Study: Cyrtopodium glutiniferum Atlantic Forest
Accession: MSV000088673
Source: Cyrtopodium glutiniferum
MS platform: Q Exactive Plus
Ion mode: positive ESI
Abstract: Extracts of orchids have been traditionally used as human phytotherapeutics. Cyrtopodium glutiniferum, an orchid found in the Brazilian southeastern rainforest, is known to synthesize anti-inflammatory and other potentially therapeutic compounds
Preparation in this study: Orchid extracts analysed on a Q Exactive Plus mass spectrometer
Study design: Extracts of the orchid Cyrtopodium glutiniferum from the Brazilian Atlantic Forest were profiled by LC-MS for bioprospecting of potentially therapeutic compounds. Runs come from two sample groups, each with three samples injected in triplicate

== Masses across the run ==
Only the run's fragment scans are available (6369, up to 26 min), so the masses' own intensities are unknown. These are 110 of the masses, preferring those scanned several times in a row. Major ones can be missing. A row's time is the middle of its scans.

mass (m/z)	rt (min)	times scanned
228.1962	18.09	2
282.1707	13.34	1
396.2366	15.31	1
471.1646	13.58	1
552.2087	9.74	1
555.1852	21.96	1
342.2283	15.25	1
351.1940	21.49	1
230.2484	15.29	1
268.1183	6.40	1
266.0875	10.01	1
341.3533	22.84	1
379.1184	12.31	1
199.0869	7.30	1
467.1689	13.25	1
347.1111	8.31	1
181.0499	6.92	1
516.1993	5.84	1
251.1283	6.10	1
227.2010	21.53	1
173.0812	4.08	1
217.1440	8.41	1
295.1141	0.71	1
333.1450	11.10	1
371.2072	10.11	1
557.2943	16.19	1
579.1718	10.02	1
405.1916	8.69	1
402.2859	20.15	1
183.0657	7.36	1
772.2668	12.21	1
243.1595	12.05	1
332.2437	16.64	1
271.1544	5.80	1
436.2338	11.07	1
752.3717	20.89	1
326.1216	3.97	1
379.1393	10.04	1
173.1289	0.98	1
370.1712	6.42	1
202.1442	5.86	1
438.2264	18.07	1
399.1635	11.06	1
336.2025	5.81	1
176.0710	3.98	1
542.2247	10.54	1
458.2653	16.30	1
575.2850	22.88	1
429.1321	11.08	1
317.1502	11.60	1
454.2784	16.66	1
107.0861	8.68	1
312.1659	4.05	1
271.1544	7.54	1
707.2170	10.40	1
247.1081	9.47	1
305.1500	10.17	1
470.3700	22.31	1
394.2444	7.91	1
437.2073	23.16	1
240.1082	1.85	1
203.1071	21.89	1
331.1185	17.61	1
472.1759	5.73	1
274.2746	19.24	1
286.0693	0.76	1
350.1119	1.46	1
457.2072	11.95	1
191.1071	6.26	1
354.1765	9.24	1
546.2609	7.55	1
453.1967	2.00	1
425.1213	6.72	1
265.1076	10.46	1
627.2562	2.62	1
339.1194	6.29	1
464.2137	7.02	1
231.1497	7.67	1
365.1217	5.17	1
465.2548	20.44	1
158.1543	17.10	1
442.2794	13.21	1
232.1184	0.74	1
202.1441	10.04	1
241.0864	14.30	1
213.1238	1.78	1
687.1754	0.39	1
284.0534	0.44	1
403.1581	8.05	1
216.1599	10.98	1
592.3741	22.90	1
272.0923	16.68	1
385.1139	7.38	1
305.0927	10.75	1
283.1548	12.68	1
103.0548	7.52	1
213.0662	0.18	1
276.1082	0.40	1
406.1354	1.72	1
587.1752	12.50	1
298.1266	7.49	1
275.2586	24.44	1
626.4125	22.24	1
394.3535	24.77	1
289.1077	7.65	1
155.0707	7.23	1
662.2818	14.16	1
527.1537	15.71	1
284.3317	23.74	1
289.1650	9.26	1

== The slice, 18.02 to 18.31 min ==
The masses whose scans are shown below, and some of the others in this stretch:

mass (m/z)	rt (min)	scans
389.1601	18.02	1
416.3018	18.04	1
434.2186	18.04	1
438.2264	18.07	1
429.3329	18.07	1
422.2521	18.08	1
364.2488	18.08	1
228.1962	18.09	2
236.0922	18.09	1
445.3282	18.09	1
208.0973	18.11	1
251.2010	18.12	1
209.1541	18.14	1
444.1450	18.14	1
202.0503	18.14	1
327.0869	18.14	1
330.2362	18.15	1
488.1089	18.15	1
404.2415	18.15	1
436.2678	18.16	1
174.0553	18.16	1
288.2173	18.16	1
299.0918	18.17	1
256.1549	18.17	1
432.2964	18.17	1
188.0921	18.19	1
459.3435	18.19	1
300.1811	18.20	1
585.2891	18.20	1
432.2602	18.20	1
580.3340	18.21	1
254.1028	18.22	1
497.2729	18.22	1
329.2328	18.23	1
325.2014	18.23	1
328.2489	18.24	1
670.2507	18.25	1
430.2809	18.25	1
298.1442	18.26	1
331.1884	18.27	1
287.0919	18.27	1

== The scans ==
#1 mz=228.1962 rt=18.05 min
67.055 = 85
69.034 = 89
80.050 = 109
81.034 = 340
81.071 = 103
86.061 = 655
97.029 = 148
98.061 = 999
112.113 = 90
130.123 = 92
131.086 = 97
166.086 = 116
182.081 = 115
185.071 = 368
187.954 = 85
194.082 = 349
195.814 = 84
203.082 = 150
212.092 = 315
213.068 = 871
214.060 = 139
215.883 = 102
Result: Likely formula C13H25NO2 ([M+H]+, ion C13H26NO2+). Some main peaks are unassigned, so the spectrum may be mixed.

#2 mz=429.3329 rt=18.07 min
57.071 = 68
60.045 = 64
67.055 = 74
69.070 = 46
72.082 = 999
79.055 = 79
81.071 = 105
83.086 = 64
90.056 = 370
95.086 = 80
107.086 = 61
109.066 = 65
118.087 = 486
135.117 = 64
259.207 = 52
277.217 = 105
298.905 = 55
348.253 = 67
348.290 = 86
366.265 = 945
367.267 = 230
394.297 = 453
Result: Likely formula C23H41NO5 ([M+NH4]+, ion C23H45N2O5+).
Fragment ions:
57.071: C4H9+
60.045: C2H6NO+
67.055: C5H7+
69.070: C5H9+
72.082: C4H10N+
79.055: C6H7+
81.071: C6H9+
83.086: C6H11+
90.056: C3H8NO2+
95.086: C7H11+
107.086: C8H11+
109.066: C7H9O+
118.087: C5H12NO2+
135.117: C10H15+
394.297: C23H40NO4+

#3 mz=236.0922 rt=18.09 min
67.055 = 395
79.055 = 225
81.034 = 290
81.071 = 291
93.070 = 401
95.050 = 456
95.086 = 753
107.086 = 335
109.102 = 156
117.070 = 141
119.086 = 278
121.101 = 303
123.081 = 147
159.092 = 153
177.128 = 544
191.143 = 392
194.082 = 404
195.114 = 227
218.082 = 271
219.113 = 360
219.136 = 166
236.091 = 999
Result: Mass differences fit H2O to 218.082, C2H2O to 194.082. Fragments with one fitting formula: 123.081 C8H11O+, 121.101 C9H13+, 119.086 C9H11+, 117.070 C9H9+, 109.102 C8H13+, 107.086 C8H11+, 95.086 C7H11+, 95.050 C6H7O+, 93.070 C7H9+, 81.071 C6H9+, 81.034 C5H5O+, 79.055 C6H7+, 67.055 C5H7+.

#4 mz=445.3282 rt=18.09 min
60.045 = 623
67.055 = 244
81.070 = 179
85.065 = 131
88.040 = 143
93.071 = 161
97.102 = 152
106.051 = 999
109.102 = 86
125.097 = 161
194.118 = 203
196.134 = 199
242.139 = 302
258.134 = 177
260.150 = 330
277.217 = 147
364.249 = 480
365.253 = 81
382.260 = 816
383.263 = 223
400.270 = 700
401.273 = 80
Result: Likely formula C23H41NO6 ([M+NH4]+, ion C23H45N2O6+).
Fragment ions:
60.045: C2H6NO+
67.055: C5H7+
81.070: C6H9+
85.065: C5H9O+
88.040: C3H6NO2+
93.071: C7H9+
97.102: C7H13+
106.051: C3H8NO3+
109.102: C8H13+
125.097: C8H13O+
194.118: C11H16NO2+
196.134: C11H18NO2+
242.139: C12H20NO4+
258.134: C12H20NO5+
260.150: C12H22NO5+
364.249: C21H34NO4+
382.260: C21H36NO5+

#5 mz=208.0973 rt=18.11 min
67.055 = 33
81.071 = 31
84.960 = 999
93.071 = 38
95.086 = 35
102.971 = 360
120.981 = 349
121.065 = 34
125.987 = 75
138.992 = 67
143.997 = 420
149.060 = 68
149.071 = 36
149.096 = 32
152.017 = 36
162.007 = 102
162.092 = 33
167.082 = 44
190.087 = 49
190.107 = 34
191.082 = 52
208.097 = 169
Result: Ion formula probably C11H14NO3+. The call may need more than this one scan. Some main peaks are unassigned, so the spectrum may be mixed.

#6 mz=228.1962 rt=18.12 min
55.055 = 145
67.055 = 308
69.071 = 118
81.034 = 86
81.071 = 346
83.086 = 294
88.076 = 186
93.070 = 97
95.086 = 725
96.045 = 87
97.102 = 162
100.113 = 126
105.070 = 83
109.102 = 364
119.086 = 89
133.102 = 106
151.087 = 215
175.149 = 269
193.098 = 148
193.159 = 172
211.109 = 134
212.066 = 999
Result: Likely formula C13H22O2 ([M+NH4]+, ion C13H26NO2+).
Fragment ions:
55.055: C4H7+
67.055: C5H7+
69.071: C5H9+
81.034: C5H5O+
81.071: C6H9+
83.086: C6H11+
93.070: C7H9+
95.086: C7H11+
97.102: C7H13+
105.070: C8H9+
109.102: C8H13+
119.086: C9H11+
133.102: C10H13+
175.149: C13H19+
193.159: C13H21O+

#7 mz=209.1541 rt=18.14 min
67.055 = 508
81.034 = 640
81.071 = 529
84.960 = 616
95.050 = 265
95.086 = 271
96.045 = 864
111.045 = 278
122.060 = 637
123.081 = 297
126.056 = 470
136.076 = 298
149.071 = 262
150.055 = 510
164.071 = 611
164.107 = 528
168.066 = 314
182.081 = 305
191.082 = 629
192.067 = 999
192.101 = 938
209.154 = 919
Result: Ion formula probably C13H21O2+. Some main peaks are unassigned, so the spectrum may be mixed.

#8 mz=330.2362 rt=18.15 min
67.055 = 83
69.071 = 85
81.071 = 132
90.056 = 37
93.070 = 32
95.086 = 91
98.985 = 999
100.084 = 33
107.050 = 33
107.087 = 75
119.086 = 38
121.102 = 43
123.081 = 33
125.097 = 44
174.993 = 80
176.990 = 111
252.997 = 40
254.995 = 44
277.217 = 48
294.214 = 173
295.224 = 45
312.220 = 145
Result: Composition C18H33O5+; not identified further. The selected precursor is its M+1 isotope peak.

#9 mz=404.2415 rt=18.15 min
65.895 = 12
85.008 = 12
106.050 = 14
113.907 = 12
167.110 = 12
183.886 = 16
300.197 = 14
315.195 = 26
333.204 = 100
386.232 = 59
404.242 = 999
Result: Ion formula probably C21H35NNaO5+.
Possible structures for C21H35NO5 [M+Na]+ (probability):
CCCCCC(O)C=CC1C(=NOC)CC(O)C1CC=CCCCC(=O)O (10%)
none of these (90%)
Fragment ions:
106.050: C3H8NO3+
300.197: C19H26NO2+
315.195: C18H28NaO3+
333.204: C18H30NaO4+
386.232: C21H33NNaO4+
404.242: C21H35NNaO5+ (precursor)

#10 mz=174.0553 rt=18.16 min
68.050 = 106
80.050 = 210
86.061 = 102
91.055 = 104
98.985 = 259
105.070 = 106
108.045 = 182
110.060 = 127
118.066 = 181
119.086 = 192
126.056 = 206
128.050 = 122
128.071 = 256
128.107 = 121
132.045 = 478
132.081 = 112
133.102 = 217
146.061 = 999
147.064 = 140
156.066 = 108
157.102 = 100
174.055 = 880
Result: Composition C10H8NO2+; not identified further.

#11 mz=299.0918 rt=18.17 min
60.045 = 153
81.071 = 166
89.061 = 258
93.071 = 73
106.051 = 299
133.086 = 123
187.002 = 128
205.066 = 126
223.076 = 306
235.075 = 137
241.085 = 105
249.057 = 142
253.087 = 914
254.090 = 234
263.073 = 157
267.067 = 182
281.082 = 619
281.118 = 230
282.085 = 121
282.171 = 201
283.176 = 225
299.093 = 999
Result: Likely formula C17H14O5 ([M+H]+, ion C17H15O5+).
Fragment ions:
81.071: C6H9+
93.071: C7H9+
205.066: C15H9O+
223.076: C15H11O2+
249.057: C16H9O3+
253.087: C16H13O3+
263.073: C17H11O3+
267.067: C16H11O4+
281.082: C17H13O4+
299.093: C17H15O5+ (precursor)

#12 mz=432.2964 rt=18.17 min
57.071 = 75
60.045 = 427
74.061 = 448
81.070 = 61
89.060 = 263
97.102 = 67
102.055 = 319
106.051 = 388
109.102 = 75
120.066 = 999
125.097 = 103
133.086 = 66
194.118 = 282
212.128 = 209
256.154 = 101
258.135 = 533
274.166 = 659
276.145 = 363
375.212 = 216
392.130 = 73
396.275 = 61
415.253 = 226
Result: Ion formula probably C22H42NO7+.
Fragment ions:
57.071: C4H9+
60.045: C2H6NO+
74.061: C3H8NO+
81.070: C6H9+
89.060: C4H9O2+
97.102: C7H13+
102.055: C4H8NO2+
106.051: C3H8NO3+
109.102: C8H13+
120.066: C4H10NO3+
125.097: C8H13O+
133.086: C6H13O3+
194.118: C11H16NO2+
212.128: C11H18NO3+
258.135: C12H20NO5+
274.166: C13H24NO5+
276.145: C12H22NO6+

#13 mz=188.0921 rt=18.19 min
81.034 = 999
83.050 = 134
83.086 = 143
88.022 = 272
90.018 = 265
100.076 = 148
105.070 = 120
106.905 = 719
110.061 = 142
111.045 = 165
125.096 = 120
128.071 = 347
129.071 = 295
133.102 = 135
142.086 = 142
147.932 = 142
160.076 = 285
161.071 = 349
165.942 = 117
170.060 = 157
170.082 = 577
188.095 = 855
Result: Mass differences fit H2O to 170.082, CH2O2 to 142.086, C2H4O2 to 128.071. Fragments with one fitting formula: 170.082 C8H12NO3+, 128.071 C6H10NO2+, 125.096 C8H13O+, 111.045 C6H7O2+, 110.061 C6H8NO+, 100.076 C5H10NO+, 83.086 C6H11+, 83.050 C5H7O+, 81.034 C5H5O+.

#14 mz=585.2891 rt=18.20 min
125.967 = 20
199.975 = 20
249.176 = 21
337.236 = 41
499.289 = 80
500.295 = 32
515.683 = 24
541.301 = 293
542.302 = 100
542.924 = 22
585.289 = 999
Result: Ion formula probably C27H46NaO12+. A better scan would help confirm this.
Fragment ions:
337.236: C18H34NaO4+
541.301: C26H46NaO10+
585.289: C27H46NaO12+ (precursor)

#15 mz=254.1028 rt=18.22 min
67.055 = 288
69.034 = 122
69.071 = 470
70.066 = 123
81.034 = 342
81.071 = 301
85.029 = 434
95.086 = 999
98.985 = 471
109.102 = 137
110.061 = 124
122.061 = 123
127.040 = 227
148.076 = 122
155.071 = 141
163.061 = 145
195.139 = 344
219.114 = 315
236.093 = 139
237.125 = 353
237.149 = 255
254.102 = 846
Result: Mass differences fit H2O to 236.093, C5H8O4 to 122.061. Fragments with one fitting formula: 155.071 C8H11O3+, 122.061 C7H8NO+, 110.061 C6H8NO+, 109.102 C8H13+, 95.086 C7H11+, 85.029 C4H5O2+, 81.071 C6H9+, 81.034 C5H5O+, 70.066 C4H8N+, 67.055 C5H7+.

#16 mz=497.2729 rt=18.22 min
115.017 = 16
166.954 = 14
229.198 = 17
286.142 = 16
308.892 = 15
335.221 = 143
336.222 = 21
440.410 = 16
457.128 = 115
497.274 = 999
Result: Ion formula probably C24H42NaO9+. A better scan would help confirm this.

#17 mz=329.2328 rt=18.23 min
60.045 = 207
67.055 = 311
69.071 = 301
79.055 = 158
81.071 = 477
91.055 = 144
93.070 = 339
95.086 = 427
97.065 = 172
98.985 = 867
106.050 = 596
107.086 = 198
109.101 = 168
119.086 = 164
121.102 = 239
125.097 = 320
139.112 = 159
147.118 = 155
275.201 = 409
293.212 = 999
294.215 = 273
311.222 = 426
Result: Composition C18H33O5+; not identified further.
Fragment ions:
67.055: C5H7+
69.071: C5H9+
79.055: C6H7+
81.071: C6H9+
91.055: C7H7+
93.070: C7H9+
95.086: C7H11+
97.065: C6H9O+
107.086: C8H11+
109.101: C8H13+
119.086: C9H11+
121.102: C9H13+
125.097: C8H13O+
139.112: C9H15O+
147.118: C11H15+

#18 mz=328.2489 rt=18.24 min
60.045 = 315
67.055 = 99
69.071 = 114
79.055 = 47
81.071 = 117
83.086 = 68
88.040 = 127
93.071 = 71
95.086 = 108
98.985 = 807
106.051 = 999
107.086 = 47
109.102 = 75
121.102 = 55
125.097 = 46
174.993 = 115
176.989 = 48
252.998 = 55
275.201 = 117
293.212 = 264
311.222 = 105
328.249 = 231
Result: Likely formula C18H33NO4 ([M+H]+, ion C18H34NO4+). Class: Carboxylic acids and derivatives.
Fragment ions:
60.045: C2H6NO+
67.055: C5H7+
69.071: C5H9+
79.055: C6H7+
81.071: C6H9+
83.086: C6H11+
88.040: C3H6NO2+
93.071: C7H9+
95.086: C7H11+
106.051: C3H8NO3+
107.086: C8H11+
109.102: C8H13+
121.102: C9H13+
125.097: C8H13O+
275.201: C18H27O2+
293.212: C18H29O3+
328.249: C18H34NO4+ (precursor)

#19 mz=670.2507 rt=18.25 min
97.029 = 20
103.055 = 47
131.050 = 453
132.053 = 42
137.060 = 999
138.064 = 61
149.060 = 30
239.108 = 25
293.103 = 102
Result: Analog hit: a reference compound | O=C(C=Cc1ccccc1)OC1C(O)C(CO)OC(Oc2ccc(COC(=O)CC(O)(Cc3ccccc3)C(=O)O)cc2)C1O | [M+NH4]+ | delta +30.0106 | +CH2O. Likely C34H36O13, observed as [M+NH4]+. The formula is firmer than the structure.
Fragment ions:
97.029: C5H5O2+
103.055: C8H7+
131.050: C9H7O+
137.060: C8H9O2+
149.060: C9H9O2+
239.108: C16H15O2+
293.103: C15H17O6+

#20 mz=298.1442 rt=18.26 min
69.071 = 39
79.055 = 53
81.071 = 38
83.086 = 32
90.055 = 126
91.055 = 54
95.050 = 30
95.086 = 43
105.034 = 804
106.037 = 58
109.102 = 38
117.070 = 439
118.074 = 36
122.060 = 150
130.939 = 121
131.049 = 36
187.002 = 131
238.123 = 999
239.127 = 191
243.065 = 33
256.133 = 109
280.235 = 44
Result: Likely formula C18H19NO3 ([M+H]+, ion C18H20NO3+). Class: Benzene and substituted derivatives.
Possible structures for C18H19NO3 [M+H]+ (probability):
[(2S)-2-benzamido-3-phenylpropyl] acetate, CC(=O)OCC(Cc1ccccc1)NC(=O)c1ccccc1 (in silico) (22%)
none of these (78%)
Fragment ions:
79.055: C6H7+
90.055: C3H8NO2+
91.055: C7H7+
95.086: C7H11+
105.034: C7H5O+
117.070: C9H9+
122.060: C7H8NO+
238.123: C16H16NO+

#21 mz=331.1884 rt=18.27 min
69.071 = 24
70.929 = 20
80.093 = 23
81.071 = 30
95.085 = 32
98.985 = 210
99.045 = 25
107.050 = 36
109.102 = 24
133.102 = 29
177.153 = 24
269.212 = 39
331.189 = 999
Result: Likely formula C18H28O4 ([M+Na]+, ion C18H28NaO4+). A better scan would help confirm this.
Possible structures for C18H28O4 [M+Na]+ (probability):
5-O-Methylembelin, CCCCCCCCCCCC1=C(O)C(=O)C=C(OC)C1=O (28%)
none of these (72%)
Fragment ions:
69.071: C5H9+
81.071: C6H9+
95.085: C7H11+
99.045: C5H7O2+
107.050: C7H7O+
109.102: C8H13+
133.102: C10H13+
331.189: C18H28NaO4+ (precursor)

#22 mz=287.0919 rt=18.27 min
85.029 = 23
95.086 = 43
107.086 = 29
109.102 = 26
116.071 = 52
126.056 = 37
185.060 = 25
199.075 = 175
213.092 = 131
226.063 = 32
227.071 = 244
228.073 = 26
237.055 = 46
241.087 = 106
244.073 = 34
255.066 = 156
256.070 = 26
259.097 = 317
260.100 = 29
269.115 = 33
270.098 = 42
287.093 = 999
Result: Composition C16H15O5+; not identified further.
Fragment ions:
85.029: C4H5O2+
107.086: C8H11+
185.060: C12H9O2+
213.092: C14H13O2+
226.063: C14H10O3+•
227.071: C14H11O3+
237.055: C15H9O3+
241.087: C15H13O3+
255.066: C15H11O4+
259.097: C15H15O4+
287.093: C16H15O5+ (precursor)

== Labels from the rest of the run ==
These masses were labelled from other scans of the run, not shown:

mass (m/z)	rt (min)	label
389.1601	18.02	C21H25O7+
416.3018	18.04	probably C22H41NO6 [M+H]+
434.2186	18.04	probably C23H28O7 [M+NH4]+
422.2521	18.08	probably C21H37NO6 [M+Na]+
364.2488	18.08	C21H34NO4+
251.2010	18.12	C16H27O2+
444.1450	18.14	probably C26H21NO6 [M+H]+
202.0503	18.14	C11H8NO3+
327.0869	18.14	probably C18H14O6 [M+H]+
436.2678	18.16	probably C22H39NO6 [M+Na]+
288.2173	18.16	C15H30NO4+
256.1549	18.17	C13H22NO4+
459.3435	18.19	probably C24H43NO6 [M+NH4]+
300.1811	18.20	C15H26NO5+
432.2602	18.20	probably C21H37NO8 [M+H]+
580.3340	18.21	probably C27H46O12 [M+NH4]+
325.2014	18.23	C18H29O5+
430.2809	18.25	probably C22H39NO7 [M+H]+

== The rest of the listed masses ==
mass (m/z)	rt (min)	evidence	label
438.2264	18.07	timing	probably [M+K]+ of the molecule that gives 422.2521 (C21H37NO6)
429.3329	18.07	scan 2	probably C23H41NO5 [M+NH4]+
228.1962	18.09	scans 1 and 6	probably C13H25NO2 [M+H]+ (the spectrum may be mixed)
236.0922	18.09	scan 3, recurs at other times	unknown (perhaps background, or a peak's tail)
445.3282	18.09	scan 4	probably C23H41NO6 [M+NH4]+
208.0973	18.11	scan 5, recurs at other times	tentatively C11H14NO3+ (the spectrum may be mixed) (perhaps background, or a peak's tail)
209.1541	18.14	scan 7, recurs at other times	tentatively C13H21O2+ (the spectrum may be mixed) (perhaps background, or a peak's tail)
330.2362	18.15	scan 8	perhaps an isotope peak of C18H33O5+
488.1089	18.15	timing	probably [M+2Na-H]+ of the molecule that gives 444.1450 (C26H21NO6)
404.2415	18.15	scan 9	tentatively C21H35NNaO5+
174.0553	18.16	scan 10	probably C10H8NO2+
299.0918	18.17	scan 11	probably C17H14O5 [M+H]+
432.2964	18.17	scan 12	tentatively C22H42NO7+
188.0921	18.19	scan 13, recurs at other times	unknown (perhaps background, or a peak's tail)
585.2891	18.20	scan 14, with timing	probably [M+Na]+ of the molecule that gives 580.3340 (C27H46O12)
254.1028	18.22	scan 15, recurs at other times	unknown (perhaps background, or a peak's tail)
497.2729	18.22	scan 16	tentatively C24H42NaO9+
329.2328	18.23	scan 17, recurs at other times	C18H33O5+ (perhaps background, or a peak's tail)
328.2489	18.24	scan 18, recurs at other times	probably C18H33NO4 [M+H]+ (perhaps background, or a peak's tail)
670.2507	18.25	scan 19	probably C34H36O13 [M+NH4]+
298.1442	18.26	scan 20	probably C18H19NO3 [M+H]+
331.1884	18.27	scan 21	probably C18H28O4 [M+Na]+
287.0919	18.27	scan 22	C16H15O5+

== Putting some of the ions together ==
- At 18.08 min, 2 masses probably come from one molecule, C21H37NO6: 422.2521 [M+Na]+ and 438.2264 [M+K]+.
- At 18.14 min, 2 masses probably come from one molecule, C26H21NO6: 444.1450 [M+H]+ and 488.1089 [M+2Na-H]+.
- At 18.21 min, 2 masses probably come from one molecule, C27H46O12: 580.3340 [M+NH4]+ and 585.2891 [M+Na]+.